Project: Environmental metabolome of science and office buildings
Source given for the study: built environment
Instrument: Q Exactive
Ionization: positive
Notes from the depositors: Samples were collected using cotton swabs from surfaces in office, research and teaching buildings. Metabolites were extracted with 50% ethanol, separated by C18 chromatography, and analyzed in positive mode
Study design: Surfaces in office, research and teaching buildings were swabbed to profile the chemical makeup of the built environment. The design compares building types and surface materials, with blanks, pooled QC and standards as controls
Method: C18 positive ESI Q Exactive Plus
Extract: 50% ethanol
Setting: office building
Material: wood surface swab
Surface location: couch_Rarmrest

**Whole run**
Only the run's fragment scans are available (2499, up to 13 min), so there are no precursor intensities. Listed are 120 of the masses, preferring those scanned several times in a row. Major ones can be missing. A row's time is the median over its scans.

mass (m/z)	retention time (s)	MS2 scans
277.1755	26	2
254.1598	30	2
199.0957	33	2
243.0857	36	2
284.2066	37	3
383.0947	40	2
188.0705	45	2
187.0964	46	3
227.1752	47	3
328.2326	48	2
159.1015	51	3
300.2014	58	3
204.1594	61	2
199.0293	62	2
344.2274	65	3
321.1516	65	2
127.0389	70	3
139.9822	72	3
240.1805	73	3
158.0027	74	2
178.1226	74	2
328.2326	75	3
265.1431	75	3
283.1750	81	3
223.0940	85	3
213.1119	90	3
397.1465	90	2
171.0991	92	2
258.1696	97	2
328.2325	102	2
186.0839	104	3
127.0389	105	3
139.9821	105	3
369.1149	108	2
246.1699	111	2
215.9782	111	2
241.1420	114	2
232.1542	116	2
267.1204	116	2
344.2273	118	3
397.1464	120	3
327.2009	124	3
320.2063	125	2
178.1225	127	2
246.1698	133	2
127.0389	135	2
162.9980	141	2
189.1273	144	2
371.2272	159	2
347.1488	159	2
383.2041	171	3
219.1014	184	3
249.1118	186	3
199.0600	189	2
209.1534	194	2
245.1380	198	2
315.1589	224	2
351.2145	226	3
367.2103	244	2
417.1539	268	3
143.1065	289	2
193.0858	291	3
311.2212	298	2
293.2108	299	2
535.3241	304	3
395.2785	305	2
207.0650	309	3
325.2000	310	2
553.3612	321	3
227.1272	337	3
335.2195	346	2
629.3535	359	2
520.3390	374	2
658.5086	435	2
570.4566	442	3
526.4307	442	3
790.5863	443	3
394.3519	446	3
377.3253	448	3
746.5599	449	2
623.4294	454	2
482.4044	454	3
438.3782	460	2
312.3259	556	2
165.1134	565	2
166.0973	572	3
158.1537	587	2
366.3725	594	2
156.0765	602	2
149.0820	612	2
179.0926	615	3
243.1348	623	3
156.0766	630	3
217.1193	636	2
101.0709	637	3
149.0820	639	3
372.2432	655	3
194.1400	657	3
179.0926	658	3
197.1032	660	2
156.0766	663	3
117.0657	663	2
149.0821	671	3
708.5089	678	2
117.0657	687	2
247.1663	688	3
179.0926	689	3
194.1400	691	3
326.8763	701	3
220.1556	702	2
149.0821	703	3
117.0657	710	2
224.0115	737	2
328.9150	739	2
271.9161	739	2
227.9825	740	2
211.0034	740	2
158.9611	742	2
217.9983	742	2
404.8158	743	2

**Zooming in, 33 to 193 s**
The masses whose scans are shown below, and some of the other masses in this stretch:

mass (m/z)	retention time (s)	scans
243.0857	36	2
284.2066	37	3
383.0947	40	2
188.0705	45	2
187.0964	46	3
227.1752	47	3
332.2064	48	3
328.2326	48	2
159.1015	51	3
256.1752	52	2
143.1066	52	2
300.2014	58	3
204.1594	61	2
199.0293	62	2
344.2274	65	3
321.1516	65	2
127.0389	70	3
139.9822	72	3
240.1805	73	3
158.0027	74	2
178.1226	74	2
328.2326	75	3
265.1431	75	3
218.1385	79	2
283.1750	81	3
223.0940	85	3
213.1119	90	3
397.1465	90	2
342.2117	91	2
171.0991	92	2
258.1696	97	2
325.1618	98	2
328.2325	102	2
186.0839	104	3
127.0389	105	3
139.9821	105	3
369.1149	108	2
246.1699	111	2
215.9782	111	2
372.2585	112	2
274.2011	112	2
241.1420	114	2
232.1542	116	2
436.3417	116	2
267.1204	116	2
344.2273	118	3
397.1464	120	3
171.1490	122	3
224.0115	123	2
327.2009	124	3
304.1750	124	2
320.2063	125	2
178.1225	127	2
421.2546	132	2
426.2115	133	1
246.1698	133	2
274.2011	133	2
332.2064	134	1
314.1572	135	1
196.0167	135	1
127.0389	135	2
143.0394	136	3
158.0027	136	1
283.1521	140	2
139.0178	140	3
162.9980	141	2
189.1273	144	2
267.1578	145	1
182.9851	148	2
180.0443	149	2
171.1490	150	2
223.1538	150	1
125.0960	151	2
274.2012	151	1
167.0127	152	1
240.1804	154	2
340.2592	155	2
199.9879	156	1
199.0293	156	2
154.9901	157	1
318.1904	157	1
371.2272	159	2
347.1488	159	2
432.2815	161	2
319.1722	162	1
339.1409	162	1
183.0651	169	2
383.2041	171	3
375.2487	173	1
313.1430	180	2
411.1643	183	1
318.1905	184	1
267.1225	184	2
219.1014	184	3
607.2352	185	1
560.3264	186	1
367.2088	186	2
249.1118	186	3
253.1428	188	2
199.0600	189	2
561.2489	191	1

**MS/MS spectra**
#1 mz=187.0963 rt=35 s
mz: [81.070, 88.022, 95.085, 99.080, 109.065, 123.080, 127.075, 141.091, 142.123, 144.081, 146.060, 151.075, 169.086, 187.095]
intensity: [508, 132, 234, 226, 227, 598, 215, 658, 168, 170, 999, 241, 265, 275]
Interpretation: Ion C9H15O4+, likely [M+H]+ of C9H14O4; structure open.

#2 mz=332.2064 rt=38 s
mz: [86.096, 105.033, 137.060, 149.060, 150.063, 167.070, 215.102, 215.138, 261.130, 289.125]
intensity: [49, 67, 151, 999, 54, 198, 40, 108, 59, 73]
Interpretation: Ion C16H30NO6+, likely [M+NH4]+ of C16H26O6; structure open. A better scan would help confirm this.

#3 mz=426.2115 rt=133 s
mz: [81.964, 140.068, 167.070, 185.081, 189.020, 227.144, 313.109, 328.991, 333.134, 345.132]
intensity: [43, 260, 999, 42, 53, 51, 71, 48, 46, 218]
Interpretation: Ion C21H32NO8+, likely [M+NH4]+ of C21H28O8; structure open.
Chance of each structure for C21H28O8 [M+NH4]+: CCOC(c1cc(OC)c(O)c(OC)c1)C(CO)c1cc(OC)c(O)c(OC)c1 (15%) | none of these (85%)

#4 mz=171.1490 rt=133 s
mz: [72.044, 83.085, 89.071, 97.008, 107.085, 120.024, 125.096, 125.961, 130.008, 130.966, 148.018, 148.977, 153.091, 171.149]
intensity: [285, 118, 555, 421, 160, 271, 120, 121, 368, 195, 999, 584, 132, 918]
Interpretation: Best ion formula, uncertain: C9H19N2O+. A better scan would help confirm this. Some main peaks are unassigned, so the spectrum may be mixed.

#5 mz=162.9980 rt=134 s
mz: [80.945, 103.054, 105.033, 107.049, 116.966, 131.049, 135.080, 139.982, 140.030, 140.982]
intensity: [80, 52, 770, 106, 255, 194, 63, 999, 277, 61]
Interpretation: Likely inorganic or metal-containing ion. A better scan would help confirm this.

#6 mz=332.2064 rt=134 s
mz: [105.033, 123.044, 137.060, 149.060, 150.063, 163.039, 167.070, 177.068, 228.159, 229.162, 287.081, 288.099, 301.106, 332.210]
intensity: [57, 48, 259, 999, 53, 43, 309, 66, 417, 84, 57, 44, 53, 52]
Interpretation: Best ion formula, uncertain: C16H30NO6+. A better scan would help confirm this.

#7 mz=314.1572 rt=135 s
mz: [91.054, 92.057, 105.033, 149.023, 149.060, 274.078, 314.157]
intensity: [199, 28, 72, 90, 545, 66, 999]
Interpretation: Best ion formula, uncertain: C13H25NNaO6+. This ion alone may not settle the call.

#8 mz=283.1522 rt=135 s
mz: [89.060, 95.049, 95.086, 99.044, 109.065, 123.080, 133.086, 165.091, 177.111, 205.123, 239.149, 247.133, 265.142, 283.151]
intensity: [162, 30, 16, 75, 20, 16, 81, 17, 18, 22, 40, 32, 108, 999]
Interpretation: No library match. No formula scored well. Mass differences fit H2O to 265.142. By mass alone: 133.086 C6H13O3+, 109.065 C7H9O+, 99.044 C5H7O2+, 95.049 C6H7O+, 89.060 C4H9O2+. Commonly read as 133.086 (polyethylene glycol unit), 89.060 (polyethylene glycol unit), though other structures fit.

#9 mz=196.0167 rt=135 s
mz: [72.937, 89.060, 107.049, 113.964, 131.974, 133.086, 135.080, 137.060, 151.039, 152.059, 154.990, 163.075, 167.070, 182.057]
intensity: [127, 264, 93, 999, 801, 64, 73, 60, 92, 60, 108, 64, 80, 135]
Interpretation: Reads as iron adduct ion (FeC6H10N3O+).

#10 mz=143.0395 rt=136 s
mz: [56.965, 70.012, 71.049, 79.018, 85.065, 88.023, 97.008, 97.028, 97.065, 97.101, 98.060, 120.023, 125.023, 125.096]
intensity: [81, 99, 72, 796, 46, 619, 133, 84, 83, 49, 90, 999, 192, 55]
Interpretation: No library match. No formula scored well. By mass alone: 98.060 C5H8NO+, 97.065 C6H9O+, 71.049 C4H7O+.

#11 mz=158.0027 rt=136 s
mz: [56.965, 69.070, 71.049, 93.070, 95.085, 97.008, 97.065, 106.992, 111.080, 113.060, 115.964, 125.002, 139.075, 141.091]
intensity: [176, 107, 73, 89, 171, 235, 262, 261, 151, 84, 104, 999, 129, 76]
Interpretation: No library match. No formula scored well.

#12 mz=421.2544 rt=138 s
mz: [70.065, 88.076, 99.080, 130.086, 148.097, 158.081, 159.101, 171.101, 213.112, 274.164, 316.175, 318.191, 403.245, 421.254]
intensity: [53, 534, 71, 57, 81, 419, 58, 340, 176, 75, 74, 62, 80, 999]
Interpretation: Formula only (level 4): C19H36N2O8, [M+H]+.

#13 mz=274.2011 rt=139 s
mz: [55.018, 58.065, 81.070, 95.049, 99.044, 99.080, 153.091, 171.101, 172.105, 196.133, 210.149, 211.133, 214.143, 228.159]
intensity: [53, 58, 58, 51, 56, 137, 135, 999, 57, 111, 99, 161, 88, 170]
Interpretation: Fragments: 228.159 C12H22NO3+, 211.133 C12H19O3+, 210.149 C12H20NO2+, 196.133 C11H18NO2+, 171.101 C9H15O3+, 99.080 C6H11O+. Ion C14H28NO4+, likely [M+NH4]+ of C14H24O4; structure open.

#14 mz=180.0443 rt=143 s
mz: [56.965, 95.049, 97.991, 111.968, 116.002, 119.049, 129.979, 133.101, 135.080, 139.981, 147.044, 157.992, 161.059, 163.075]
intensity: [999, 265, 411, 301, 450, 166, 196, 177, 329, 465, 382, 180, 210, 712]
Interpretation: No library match. No formula scored well.

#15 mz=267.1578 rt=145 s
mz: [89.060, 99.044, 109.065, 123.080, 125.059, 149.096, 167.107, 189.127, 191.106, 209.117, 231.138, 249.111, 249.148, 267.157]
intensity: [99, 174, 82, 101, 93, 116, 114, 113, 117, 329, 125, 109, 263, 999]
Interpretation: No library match. Ranked ion formulas (unconfirmed): C15H23O4+ 0.87. Mass differences fit H2O to 249.148, 2 H2O to 231.138. By mass alone: 167.107 C10H15O2+, 149.096 C10H13O+, 123.080 C8H11O+, 99.044 C5H7O2+, 89.060 C4H9O2+. Commonly read as 89.060 (polyethylene glycol unit), though other structures fit.

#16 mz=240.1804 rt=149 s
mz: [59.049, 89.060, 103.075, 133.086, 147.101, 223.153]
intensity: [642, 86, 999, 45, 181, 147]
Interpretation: [M+NH4]+ of C10H22O5, probably Tetraglyme, COCCOCCOCCOCCOC.
Chance of each structure for C10H22O5 [M+NH4]+: Tetraglyme, COCCOCCOCCOCCOC (79%) | none of these (21%)

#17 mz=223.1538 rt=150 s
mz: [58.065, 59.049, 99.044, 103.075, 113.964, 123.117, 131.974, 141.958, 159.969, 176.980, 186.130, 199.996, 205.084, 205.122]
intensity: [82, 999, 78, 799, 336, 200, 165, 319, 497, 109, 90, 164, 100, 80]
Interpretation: Comes out with scan 16, and together they fit one molecule, C10H22O5, as [M+NH4]+ there and [M+H]+ here. The ion is then C10H23O5+.
Chance of each structure for C10H22O5 [M+H]+: Tetraglyme, COCCOCCOCCOCCOC (14%) | none of these (86%)

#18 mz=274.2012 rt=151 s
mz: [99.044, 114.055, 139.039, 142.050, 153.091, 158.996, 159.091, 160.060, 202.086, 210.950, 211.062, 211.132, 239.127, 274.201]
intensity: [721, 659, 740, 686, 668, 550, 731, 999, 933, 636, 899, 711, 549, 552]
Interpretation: Best ion formula, uncertain: C14H28NO4+. A better scan would help confirm this.

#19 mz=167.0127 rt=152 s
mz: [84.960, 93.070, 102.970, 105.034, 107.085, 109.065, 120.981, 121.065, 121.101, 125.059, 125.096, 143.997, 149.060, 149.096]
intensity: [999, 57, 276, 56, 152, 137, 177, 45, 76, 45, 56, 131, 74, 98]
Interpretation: Likely inorganic or metal-containing ion. A better scan would help confirm this.

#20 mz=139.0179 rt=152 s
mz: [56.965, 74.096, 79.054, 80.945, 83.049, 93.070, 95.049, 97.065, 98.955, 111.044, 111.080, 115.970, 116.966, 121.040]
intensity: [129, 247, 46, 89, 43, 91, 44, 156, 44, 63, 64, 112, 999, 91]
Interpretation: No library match. No formula scored well.

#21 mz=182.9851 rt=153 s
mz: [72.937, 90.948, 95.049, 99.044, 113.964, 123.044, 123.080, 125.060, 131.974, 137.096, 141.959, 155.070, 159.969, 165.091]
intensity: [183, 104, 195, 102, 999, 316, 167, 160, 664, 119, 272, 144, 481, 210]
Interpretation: Reads as iron adduct ion (FeC5H7N2O2+).

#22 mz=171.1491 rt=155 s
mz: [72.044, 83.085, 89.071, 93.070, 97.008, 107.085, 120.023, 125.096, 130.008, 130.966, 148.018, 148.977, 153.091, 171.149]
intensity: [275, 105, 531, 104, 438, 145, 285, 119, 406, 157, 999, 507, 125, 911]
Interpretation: Best ion formula, uncertain: C9H19N2O+. A better scan would help confirm this. Some main peaks are unassigned, so the spectrum may be mixed.

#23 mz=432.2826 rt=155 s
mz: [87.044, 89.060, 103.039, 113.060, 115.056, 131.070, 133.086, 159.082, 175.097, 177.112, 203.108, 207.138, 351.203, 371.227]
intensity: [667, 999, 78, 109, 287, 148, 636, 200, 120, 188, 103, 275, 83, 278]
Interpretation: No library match. No formula scored well. By mass alone: 133.086 C6H13O3+, 131.070 C6H11O3+, 113.060 C6H9O2+, 89.060 C4H9O2+, 87.044 C4H7O2+. Commonly read as 133.086 (polyethylene glycol unit), 89.060 (polyethylene glycol unit), though other structures fit.

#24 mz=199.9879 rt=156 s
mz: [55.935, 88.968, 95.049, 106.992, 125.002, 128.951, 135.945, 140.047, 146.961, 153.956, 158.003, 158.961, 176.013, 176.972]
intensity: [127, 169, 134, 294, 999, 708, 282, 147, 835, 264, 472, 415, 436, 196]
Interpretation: Reads as iron adduct ion (FeC5H8N2O3+).

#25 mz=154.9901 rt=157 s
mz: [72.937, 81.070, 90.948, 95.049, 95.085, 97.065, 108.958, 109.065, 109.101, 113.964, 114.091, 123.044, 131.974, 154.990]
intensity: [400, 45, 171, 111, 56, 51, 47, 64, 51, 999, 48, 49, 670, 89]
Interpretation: Likely inorganic or metal-containing ion.

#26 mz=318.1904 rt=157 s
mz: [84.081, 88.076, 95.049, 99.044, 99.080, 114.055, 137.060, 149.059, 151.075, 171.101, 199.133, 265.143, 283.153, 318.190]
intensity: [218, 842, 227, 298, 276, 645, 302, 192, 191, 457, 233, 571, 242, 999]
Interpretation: Best ion formula, uncertain: C15H28NO6+.

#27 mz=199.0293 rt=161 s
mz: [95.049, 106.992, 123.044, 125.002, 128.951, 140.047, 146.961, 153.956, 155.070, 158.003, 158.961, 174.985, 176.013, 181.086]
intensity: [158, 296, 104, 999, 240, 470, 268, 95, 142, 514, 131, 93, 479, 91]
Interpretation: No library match. No formula scored well. By mass alone: 123.044 C7H7O2+.

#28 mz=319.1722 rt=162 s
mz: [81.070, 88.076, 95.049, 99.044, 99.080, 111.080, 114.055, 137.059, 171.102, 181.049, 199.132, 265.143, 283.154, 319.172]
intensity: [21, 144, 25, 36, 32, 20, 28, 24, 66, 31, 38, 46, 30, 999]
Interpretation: Ion formula C13H28NaO7+; adduct and structure open. Likely class: Organooxygen compounds. This ion alone may not settle the call.

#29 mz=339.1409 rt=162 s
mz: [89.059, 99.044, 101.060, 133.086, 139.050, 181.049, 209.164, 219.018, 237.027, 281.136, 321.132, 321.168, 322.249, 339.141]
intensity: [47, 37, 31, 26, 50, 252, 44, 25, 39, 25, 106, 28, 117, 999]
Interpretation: Assigned product ions: 321.132 C15H22NaO6+, 181.049 C9H9O4+, 89.059 C4H9O2+. Ion C15H24NaO7+, likely [M+Na]+ of C15H24O7; structure open.

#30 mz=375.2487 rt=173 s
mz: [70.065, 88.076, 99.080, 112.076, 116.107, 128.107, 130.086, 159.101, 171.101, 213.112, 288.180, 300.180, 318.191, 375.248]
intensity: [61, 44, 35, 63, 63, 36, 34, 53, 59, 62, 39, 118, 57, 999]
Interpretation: Formula C18H34N2O6 ([M+H]+), rings plus double bonds: 3. No structure assigned.

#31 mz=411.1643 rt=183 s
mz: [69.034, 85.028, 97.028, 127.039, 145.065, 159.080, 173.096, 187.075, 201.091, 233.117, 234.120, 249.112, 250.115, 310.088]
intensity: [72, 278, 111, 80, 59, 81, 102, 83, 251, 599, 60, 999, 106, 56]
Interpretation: Ion formula C20H27O9+; adduct and structure open.

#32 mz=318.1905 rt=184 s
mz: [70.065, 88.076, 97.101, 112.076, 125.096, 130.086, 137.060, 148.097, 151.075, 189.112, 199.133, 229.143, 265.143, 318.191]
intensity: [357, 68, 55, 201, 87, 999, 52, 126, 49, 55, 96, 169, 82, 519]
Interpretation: Fragments: 130.086 C6H12NO2+, 70.065 C4H8N+. Ion C15H28NO6+, likely [M+H]+ of C15H27NO6; structure open.

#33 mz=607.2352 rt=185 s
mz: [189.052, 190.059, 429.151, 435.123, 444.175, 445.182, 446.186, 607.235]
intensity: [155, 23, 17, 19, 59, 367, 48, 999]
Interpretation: Ion C28H40NaO13+, likely [M+Na]+ of C28H40O13; structure open. Likely class: Lignan glycosides.
Chance of each structure for C28H40O13 [M+Na]+: COc1cc(CC(CO)C(CO)Cc2cc(OC)c(OC3OC(CO)C(O)C(O)C3O)c(OC)c2)cc(OC)c1O (45%) | COCC(Cc1cc(OC)c(O)c(OC)c1)C(COC1OC(CO)C(O)C(O)C1O)Cc1cc(O)c(O)c(OC)c1 (4%) | COc1cc(CC(CO)C(COC2OC(CO)C(O)C(O)C2O)Cc2cc(OC)c(O)c(OC)c2)cc(OC)c1O (3%) | none of these (48%)

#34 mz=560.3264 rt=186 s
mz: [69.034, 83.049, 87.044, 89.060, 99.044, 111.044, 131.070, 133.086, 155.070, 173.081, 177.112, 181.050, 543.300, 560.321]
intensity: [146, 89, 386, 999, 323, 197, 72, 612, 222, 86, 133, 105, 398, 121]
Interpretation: Ion C24H50NO13+, likely [M+NH4]+ of C24H46O13; structure open.

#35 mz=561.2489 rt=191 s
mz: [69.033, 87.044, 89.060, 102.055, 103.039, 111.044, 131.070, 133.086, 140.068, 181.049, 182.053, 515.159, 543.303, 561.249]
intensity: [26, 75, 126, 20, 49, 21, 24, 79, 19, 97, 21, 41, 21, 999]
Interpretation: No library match. No formula scored well. By mass alone: 133.086 C6H13O3+, 103.039 C4H7O3+, 89.060 C4H9O2+, 87.044 C4H7O2+, 69.033 C4H5O+. Commonly read as 133.086 (polyethylene glycol unit), 89.060 (polyethylene glycol unit), though other structures fit.

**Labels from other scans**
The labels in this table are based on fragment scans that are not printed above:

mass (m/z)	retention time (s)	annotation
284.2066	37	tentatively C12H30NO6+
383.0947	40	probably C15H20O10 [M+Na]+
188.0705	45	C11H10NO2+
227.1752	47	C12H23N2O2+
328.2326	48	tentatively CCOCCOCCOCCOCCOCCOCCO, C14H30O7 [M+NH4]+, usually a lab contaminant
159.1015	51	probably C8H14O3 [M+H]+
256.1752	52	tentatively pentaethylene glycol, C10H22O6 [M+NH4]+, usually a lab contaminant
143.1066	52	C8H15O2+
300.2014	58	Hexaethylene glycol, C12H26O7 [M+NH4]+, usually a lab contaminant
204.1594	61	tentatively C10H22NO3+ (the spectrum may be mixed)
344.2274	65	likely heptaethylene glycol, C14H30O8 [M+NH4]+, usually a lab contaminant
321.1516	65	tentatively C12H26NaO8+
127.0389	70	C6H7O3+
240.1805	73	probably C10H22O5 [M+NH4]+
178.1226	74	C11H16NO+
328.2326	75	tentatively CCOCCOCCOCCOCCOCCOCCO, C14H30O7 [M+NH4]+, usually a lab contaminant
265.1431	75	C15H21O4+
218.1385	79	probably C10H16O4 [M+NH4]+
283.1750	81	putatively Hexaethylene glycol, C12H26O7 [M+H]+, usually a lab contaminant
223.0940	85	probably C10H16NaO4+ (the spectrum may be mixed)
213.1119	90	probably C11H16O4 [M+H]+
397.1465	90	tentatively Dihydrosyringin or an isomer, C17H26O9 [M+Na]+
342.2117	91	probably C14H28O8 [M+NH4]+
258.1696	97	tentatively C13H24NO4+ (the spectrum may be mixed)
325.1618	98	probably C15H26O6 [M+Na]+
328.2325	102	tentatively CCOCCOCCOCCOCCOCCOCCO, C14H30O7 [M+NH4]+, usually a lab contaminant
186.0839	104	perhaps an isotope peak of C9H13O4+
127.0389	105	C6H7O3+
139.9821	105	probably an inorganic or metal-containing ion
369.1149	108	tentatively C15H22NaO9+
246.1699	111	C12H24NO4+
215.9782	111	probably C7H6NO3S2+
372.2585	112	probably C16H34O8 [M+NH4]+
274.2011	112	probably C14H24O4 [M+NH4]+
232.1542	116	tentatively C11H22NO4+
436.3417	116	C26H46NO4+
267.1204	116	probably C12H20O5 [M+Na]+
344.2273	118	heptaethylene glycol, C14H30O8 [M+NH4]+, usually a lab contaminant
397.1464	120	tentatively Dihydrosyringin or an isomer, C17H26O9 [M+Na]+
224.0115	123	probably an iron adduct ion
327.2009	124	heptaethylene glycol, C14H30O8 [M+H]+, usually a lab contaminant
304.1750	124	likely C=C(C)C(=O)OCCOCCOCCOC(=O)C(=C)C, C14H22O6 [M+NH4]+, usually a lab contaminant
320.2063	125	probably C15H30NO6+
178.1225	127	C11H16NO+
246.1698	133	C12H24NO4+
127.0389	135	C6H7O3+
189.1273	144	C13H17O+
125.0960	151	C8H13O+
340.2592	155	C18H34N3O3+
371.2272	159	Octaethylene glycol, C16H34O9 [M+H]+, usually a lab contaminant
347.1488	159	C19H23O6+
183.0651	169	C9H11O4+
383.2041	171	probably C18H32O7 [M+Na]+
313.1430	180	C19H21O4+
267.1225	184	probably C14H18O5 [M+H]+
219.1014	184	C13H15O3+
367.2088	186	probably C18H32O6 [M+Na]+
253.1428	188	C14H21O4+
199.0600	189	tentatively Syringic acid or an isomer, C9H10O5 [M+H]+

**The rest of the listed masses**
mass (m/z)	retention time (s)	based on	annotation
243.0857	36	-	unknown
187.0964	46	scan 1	probably C9H14O4 [M+H]+
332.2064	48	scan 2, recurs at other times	probably C16H26O6 [M+NH4]+ (perhaps background, or a peak's tail)
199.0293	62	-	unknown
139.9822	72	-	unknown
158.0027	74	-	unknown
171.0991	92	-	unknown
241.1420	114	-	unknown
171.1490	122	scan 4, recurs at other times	tentatively C9H19N2O+ (the spectrum may be mixed) (perhaps background, or a peak's tail)
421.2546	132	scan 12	probably C19H36N2O8 [M+H]+
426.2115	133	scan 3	probably C21H28O8 [M+NH4]+
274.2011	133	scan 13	probably C14H24O4 [M+NH4]+
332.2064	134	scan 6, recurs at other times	tentatively C16H30NO6+ (perhaps background, or a peak's tail)
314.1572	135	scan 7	tentatively C13H25NNaO6+
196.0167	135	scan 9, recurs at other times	probably an iron adduct ion (perhaps background, or a peak's tail)
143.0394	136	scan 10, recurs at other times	unknown (perhaps background, or a peak's tail)
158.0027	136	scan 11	unknown
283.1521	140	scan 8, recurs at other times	unknown (perhaps background, or a peak's tail)
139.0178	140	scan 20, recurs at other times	unknown (perhaps background, or a peak's tail)
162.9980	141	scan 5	probably an inorganic or metal-containing ion
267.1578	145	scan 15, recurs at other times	unknown (perhaps background, or a peak's tail)
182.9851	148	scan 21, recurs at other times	probably an iron adduct ion (perhaps background, or a peak's tail)
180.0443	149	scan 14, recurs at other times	unknown (perhaps background, or a peak's tail)
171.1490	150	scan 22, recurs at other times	tentatively C9H19N2O+ (the spectrum may be mixed) (perhaps background, or a peak's tail)
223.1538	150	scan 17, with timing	probably [M+H]+ of the molecule that gives 240.1804 (likely Tetraglyme), usually a lab contaminant
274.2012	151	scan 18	tentatively C14H28NO4+
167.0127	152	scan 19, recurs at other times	probably an inorganic or metal-containing ion (perhaps background, or a peak's tail)
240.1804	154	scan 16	likely Tetraglyme, C10H22O5 [M+NH4]+, usually a lab contaminant
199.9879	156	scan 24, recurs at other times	probably an iron adduct ion (perhaps background, or a peak's tail)
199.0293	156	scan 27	unknown
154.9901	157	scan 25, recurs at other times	probably an inorganic or metal-containing ion (perhaps background, or a peak's tail)
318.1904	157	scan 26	tentatively C15H28NO6+
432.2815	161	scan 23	unknown
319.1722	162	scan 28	probably C13H28NaO7+
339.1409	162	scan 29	probably C15H24O7 [M+Na]+
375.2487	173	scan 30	probably C18H34N2O6 [M+H]+
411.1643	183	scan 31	C20H27O9+
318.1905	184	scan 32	probably C15H27NO6 [M+H]+
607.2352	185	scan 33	probably C28H40O13 [M+Na]+
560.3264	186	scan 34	probably C24H46O13 [M+NH4]+
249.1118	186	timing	probably [M+H-H2O]+ of the molecule that gives 267.1225 (C14H18O5)
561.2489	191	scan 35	unknown

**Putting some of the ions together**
- At 154 s, 2 masses probably come from one molecule, likely Tetraglyme (C10H22O5), usually a lab contaminant: 240.1804 [M+NH4]+ and 223.1538 [M+H]+.
- At 184 s, 2 masses probably come from one molecule, C14H18O5: 267.1225 [M+H]+ and 249.1118 [M+H-H2O]+.